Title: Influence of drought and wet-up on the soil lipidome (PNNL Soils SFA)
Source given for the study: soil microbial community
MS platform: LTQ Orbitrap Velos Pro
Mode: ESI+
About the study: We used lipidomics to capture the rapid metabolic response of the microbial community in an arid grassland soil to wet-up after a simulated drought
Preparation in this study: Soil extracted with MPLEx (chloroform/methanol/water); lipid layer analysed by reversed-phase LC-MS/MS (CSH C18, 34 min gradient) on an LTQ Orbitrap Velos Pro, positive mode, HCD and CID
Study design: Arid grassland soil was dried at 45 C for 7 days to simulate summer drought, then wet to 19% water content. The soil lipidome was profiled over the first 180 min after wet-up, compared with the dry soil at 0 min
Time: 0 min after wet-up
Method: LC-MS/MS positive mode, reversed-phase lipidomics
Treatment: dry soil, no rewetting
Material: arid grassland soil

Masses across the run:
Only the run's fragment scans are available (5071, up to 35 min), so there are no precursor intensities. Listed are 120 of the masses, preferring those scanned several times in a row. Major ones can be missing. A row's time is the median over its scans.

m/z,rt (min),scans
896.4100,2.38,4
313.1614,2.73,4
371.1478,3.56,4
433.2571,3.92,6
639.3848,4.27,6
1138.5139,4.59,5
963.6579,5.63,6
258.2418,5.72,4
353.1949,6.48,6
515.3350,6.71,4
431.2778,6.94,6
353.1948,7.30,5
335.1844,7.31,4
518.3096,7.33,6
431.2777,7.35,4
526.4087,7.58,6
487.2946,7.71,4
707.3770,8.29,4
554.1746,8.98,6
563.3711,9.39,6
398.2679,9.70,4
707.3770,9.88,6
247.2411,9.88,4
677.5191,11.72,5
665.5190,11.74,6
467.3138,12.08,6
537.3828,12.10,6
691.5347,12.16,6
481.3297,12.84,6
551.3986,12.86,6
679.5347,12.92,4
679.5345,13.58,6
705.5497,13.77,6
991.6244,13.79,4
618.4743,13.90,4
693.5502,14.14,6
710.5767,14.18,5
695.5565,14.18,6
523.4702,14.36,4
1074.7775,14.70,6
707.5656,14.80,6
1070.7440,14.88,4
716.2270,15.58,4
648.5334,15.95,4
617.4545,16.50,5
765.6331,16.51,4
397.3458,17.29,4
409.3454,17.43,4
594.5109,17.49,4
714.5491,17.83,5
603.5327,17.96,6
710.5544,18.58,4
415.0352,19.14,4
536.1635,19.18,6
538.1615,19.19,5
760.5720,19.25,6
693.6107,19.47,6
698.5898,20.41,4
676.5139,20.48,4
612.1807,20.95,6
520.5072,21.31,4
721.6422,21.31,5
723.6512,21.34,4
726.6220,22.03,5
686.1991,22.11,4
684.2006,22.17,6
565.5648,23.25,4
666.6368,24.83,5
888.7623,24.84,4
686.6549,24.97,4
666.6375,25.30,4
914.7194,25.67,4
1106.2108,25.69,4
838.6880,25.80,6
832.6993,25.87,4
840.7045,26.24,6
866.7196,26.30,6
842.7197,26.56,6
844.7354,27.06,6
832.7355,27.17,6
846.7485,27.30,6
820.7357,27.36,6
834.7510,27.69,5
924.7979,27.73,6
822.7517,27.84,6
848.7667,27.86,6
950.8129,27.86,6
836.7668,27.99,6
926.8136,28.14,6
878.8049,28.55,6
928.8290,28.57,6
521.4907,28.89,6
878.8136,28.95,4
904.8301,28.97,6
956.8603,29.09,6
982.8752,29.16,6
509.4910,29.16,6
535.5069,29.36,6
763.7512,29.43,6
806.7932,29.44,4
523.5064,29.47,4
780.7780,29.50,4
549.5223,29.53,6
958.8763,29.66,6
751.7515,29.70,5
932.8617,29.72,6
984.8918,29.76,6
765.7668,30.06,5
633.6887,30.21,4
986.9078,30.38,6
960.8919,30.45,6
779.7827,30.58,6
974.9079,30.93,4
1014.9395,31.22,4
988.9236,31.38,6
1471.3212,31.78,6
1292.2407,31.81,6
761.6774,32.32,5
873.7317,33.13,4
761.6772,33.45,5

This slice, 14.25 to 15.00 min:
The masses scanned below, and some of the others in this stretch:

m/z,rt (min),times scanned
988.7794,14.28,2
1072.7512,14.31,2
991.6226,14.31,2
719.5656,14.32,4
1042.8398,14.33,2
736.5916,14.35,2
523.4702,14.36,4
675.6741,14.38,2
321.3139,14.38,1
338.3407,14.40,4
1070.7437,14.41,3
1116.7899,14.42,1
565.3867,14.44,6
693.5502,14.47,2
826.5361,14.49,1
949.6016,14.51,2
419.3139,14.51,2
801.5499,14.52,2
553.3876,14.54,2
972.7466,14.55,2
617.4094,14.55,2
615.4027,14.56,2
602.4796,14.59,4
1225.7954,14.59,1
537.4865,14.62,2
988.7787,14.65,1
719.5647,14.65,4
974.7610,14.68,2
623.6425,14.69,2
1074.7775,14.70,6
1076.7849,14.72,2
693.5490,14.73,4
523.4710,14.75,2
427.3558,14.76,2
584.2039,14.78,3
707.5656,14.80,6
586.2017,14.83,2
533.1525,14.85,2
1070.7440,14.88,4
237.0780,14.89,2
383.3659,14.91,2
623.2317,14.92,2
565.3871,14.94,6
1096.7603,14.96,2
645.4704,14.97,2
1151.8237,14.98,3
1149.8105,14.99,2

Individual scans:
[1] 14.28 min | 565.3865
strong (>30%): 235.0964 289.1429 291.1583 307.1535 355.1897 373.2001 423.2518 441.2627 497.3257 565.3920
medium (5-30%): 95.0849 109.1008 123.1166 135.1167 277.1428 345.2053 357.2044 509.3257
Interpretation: Losses from the precursor: C4H8 to 509.3257, C5H8 to 497.3257. Tentative formulas, best first: C36H53O5+ 0.79. If C36H53O5+: fragments: 509.3257 C32H45O5+, 497.3257 C31H45O5+, 441.2627 C27H37O5+, 423.2518 C27H35O4+, 373.2001 C22H29O5+, 357.2044 C22H29O4+, 355.1897 C22H27O4+, 345.2053 C21H29O4+, 307.1535 C17H23O5+, 291.1583 C17H23O4+, 289.1429 C17H21O4+, 277.1428 C16H21O4+, 235.0964 C13H15O4+, 135.1167 C10H15+, 123.1166 C9H15+, 109.1008 C8H13+, 95.0849 C7H11+.

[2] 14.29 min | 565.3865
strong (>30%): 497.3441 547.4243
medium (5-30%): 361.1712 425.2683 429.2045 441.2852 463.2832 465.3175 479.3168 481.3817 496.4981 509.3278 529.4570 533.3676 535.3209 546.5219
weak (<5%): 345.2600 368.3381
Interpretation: Ion formula C36H53O5+; adduct and structure open. A better scan would help confirm this.

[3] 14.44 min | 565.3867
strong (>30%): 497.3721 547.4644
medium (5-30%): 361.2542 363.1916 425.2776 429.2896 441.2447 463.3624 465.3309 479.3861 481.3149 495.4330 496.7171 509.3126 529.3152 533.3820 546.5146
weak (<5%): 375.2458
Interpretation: Ion formula C36H53O5+; adduct and structure open. A better scan would help confirm this. Much of the strong signal is not assigned to this ion.

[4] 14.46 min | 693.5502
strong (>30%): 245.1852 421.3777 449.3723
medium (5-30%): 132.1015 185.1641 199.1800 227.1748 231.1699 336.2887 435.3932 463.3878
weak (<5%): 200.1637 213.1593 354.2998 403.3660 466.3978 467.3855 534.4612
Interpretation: Low-mass fragments fit 132.1015 C6H14NO2+. Tentative formulas, best first: C37H78N2O7P+ 0.25.

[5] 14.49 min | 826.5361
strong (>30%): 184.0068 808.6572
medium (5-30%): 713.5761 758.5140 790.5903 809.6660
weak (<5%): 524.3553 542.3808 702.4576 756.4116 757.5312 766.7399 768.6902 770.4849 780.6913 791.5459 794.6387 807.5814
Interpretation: Best ion formula, uncertain: C48H77NO8P+. A better scan would help confirm this.

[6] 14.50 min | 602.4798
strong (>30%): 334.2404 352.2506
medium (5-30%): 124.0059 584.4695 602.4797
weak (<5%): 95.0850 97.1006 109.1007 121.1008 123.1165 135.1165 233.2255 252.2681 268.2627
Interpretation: Best ion formula, uncertain: C34H68NO5S+. A better scan would help confirm this.
Assigned peaks:
- 602.4797 C34H68NO5S+ (precursor)
- 584.4695 C34H66NO4S+
- 352.2506 C17H38NO4S+
- 334.2404 C17H36NO3S+
- 124.0059 C2H6NO3S+

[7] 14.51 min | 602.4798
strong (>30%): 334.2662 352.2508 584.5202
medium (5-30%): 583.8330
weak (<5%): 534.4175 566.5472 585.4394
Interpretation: Best ion formula, uncertain: C34H68NO5S+. A better scan would help confirm this.

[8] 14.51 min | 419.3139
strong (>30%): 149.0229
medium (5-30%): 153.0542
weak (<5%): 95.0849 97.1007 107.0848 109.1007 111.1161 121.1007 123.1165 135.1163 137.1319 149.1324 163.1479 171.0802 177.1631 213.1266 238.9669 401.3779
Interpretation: Likely formula C26H42O4 ([M+H]+, ion C26H43O4+).
Chance of each structure for C26H42O4 [M+H]+:
- 2-(16-methylheptadecoxycarbonyl)benzoic acid, CC(C)CCCCCCCCCCCCCCCOC(=O)c1ccccc1C(=O)O, p=0.06
- Diisononyl phthalate, CC(C)CCCCCCOC(=O)c1ccccc1C(=O)OCCCCCCC(C)C, p=0.05
- 2-octadecoxycarbonylbenzoic acid, CCCCCCCCCCCCCCCCCCOC(=O)c1ccccc1C(=O)O, p=0.04
- not listed, p=0.85
Assigned peaks:
- 153.0542 C8H9O3+
- 149.0229 C8H5O3+
- 109.1007 C8H13+
- 95.0849 C7H11+

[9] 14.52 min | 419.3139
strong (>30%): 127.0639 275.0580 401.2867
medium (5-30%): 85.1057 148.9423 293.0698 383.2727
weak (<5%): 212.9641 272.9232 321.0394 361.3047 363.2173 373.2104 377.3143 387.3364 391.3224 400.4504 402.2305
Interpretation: Best ion formula, uncertain: C26H43O4+. Much of the strong signal is not assigned to this ion.

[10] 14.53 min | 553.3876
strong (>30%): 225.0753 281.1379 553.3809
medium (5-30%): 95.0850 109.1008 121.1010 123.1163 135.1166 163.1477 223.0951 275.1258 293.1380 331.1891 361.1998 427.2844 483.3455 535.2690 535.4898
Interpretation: Likely formula C35H52O5 ([M+H]+, ion C35H53O5+).
Assigned peaks:
- 553.3809 C35H53O5+ (precursor)
- 483.3455 C31H47O4+
- 427.2844 C27H39O4+
- 361.1998 C21H29O5+
- 331.1891 C20H27O4+
- 293.1380 C16H21O5+
- 281.1379 C15H21O5+
- 275.1258 C16H19O4+
- 225.0753 C11H13O5+
- 223.0951 C12H15O4+
- 163.1477 C12H19+
- 135.1166 C10H15+
- 123.1163 C9H15+
- 121.1010 C9H13+
- 109.1008 C8H13+
- 95.0850 C7H11+

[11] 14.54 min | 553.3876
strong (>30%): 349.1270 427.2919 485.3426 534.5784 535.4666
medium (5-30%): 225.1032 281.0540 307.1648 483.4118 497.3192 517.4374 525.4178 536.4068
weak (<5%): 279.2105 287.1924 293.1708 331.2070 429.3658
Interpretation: Best ion formula, uncertain: C35H53O5+. A better scan would help confirm this. Much of the strong signal is not assigned to this ion.

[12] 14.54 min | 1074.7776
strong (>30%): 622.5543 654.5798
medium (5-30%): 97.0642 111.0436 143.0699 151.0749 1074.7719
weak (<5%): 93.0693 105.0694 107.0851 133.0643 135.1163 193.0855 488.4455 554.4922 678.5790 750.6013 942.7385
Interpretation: Low-mass fragments fit 143.0699 C7H11O3+, 111.0436 C6H7O2+.

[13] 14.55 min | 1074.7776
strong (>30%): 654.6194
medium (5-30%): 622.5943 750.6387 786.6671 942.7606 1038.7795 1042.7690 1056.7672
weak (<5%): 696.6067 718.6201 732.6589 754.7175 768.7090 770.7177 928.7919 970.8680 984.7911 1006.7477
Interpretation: Best ion formula, uncertain: C62H108NO13+.

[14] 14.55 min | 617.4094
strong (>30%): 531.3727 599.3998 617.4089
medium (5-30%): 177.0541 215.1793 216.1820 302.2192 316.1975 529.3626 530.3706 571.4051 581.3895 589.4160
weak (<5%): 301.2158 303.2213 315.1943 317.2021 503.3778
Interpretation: Best ion formula, uncertain: C40H55O5+. The selected precursor is its M+2 isotope peak.

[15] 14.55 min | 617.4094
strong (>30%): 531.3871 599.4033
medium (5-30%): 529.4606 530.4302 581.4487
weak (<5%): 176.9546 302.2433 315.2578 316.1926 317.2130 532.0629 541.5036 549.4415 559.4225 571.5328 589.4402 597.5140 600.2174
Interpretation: Best ion formula, uncertain: C40H55O5+. The selected precursor is its M+2 isotope peak.

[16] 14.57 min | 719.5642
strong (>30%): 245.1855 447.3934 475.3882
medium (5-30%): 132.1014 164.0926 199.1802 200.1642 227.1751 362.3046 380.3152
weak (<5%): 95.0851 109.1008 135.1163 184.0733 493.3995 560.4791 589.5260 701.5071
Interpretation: Low-mass fragments fit 164.0926 C7H10N5+, 132.1014 C6H14NO2+. Tentative formulas, best first: C39H80N2O7P+ 0.08.

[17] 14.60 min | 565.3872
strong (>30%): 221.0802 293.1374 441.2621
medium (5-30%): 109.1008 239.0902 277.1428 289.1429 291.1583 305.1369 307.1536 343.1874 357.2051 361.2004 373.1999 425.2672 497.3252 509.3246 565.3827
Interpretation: Likely formula C36H52O5 ([M+H]+, ion C36H53O5+).
Chance of each structure for C36H52O5 [M+H]+:
- CCC(C)C(=O)C12C(=O)C3=C(OC(C)(C)C4OC34)C(CC=C(C)C)(CC(CC=C(C)C)C1(C)CCC=C(C)C)C2=O (in silico), p=0.14
- not listed, p=0.86
Assigned peaks:
- 565.3827 C36H53O5+ (precursor)
- 509.3246 C32H45O5+
- 497.3252 C31H45O5+
- 441.2621 C27H37O5+
- 425.2672 C27H37O4+
- 373.1999 C22H29O5+
- 361.2004 C21H29O5+
- 357.2051 C22H29O4+
- 307.1536 C17H23O5+
- 305.1369 C17H21O5+
- 293.1374 C16H21O5+
- 291.1583 C17H23O4+
- 289.1429 C17H21O4+
- 277.1428 C16H21O4+
- 239.0902 C12H15O5+
- 221.0802 C12H13O4+
- 109.1008 C8H13+

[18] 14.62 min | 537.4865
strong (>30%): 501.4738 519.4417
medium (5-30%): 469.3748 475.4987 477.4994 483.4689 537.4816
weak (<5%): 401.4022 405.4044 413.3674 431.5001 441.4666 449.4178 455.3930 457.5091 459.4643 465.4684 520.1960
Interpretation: Ion formula C34H65O4+; adduct and structure open. A better scan would help confirm this. Much of the strong signal is not assigned to this ion.

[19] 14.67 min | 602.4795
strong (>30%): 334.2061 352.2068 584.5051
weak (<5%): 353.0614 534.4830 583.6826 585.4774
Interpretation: Best ion formula, uncertain: C34H68NO5S+. A better scan would help confirm this. Much of the strong signal is not assigned to this ion.

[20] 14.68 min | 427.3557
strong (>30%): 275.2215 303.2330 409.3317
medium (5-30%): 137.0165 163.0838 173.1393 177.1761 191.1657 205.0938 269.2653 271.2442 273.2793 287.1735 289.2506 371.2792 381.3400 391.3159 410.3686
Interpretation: Best ion formula, uncertain: C29H47O2+. A better scan would help confirm this. Much of the strong signal is not assigned to this ion.

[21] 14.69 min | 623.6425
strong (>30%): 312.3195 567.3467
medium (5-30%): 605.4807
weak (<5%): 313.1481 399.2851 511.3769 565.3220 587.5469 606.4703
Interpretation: Best ion formula, uncertain: C40H83N2O2+. A better scan would help confirm this. Much of the strong signal is not assigned to this ion.

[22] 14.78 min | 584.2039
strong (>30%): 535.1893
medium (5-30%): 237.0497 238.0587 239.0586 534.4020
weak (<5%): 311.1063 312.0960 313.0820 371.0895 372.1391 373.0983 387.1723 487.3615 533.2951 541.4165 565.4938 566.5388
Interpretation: Tentative formulas, best first: C29H34N3O8S+ 0.14.

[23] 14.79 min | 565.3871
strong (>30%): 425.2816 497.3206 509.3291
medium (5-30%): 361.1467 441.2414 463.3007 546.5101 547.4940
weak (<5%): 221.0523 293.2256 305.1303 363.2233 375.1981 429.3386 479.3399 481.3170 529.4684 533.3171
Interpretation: Best ion formula, uncertain: C36H53O5+. A better scan would help confirm this. Much of the strong signal is not assigned to this ion.

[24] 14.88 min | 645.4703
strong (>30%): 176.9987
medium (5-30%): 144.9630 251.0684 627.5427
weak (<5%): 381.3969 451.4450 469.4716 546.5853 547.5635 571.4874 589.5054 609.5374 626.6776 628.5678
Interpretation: Best ion formula, uncertain: C39H65O7+. A better scan would help confirm this. Much of the strong signal is not assigned to this ion.

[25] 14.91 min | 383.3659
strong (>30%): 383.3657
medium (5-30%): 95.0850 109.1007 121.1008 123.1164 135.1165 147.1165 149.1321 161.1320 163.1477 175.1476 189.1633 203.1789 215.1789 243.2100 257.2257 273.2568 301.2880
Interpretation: Ion formula C28H47+; adduct and structure open. Likely class: Steroids and steroid derivatives.
Chance of each structure:
- Campesterol, CC(C)C(C)CCC(C)C1CCC2C3CC=C4CC(O)CCC4(C)C3CCC12C as [M+H-H2O]+, p=0.26
- 6alpha-hydroxycampestanol, CC(C)C(C)CCC(C)C1CCC2C3CC(O)C4CC(O)CCC4(C)C3CCC12C as [M+H-2H2O]+, p=0.04
- not listed, p=0.70
Assigned peaks:
- 383.3657 C28H47+ (precursor)
- 301.2880 C22H37+
- 273.2568 C20H33+
- 257.2257 C19H29+
- 243.2100 C18H27+
- 215.1789 C16H23+
- 203.1789 C15H23+
- 189.1633 C14H21+
- 175.1476 C13H19+
- 163.1477 C12H19+
- 161.1320 C12H17+
- 149.1321 C11H17+
- 147.1165 C11H15+
- 135.1165 C10H15+
- 123.1164 C9H15+
- 121.1008 C9H13+
- 109.1007 C8H13+
- 95.0850 C7H11+

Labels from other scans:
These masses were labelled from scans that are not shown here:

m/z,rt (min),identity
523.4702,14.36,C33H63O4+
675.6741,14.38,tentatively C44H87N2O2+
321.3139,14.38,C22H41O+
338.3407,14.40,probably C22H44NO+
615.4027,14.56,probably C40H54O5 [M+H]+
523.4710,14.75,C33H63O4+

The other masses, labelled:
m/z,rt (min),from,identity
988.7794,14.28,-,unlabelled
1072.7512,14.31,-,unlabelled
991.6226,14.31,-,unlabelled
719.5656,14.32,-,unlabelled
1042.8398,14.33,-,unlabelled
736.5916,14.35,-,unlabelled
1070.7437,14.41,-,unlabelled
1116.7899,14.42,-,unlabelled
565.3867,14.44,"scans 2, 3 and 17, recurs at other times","probably C36H52O5 [M+H]+ (perhaps background, or a peak's tail)"
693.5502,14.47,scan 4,unlabelled
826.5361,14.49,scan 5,tentatively C48H77NO8P+
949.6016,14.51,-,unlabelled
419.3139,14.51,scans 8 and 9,probably C26H42O4 [M+H]+
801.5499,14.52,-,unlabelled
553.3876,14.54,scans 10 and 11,probably C35H52O5 [M+H]+
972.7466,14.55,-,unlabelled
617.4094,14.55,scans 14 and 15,perhaps an isotope peak of C40H55O5+
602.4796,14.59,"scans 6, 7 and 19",tentatively C34H68NO5S+
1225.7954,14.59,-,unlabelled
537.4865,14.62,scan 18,probably C34H65O4+ (the spectrum may be mixed)
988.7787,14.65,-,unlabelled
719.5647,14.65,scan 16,unlabelled
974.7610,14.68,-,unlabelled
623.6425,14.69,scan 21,tentatively C40H83N2O2+ (the spectrum may be mixed)
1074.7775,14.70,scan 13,tentatively C62H108NO13+
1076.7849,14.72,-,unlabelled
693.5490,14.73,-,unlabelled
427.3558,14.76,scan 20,tentatively C29H47O2+ (the spectrum may be mixed)
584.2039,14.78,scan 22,unlabelled
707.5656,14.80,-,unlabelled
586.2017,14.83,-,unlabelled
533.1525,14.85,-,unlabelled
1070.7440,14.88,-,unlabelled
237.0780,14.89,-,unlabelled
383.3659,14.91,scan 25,C28H47+
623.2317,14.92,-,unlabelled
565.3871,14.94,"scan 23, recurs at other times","tentatively C36H53O5+ (the spectrum may be mixed) (perhaps background, or a peak's tail)"
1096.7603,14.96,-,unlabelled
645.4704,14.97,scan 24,tentatively C39H65O7+ (the spectrum may be mixed)
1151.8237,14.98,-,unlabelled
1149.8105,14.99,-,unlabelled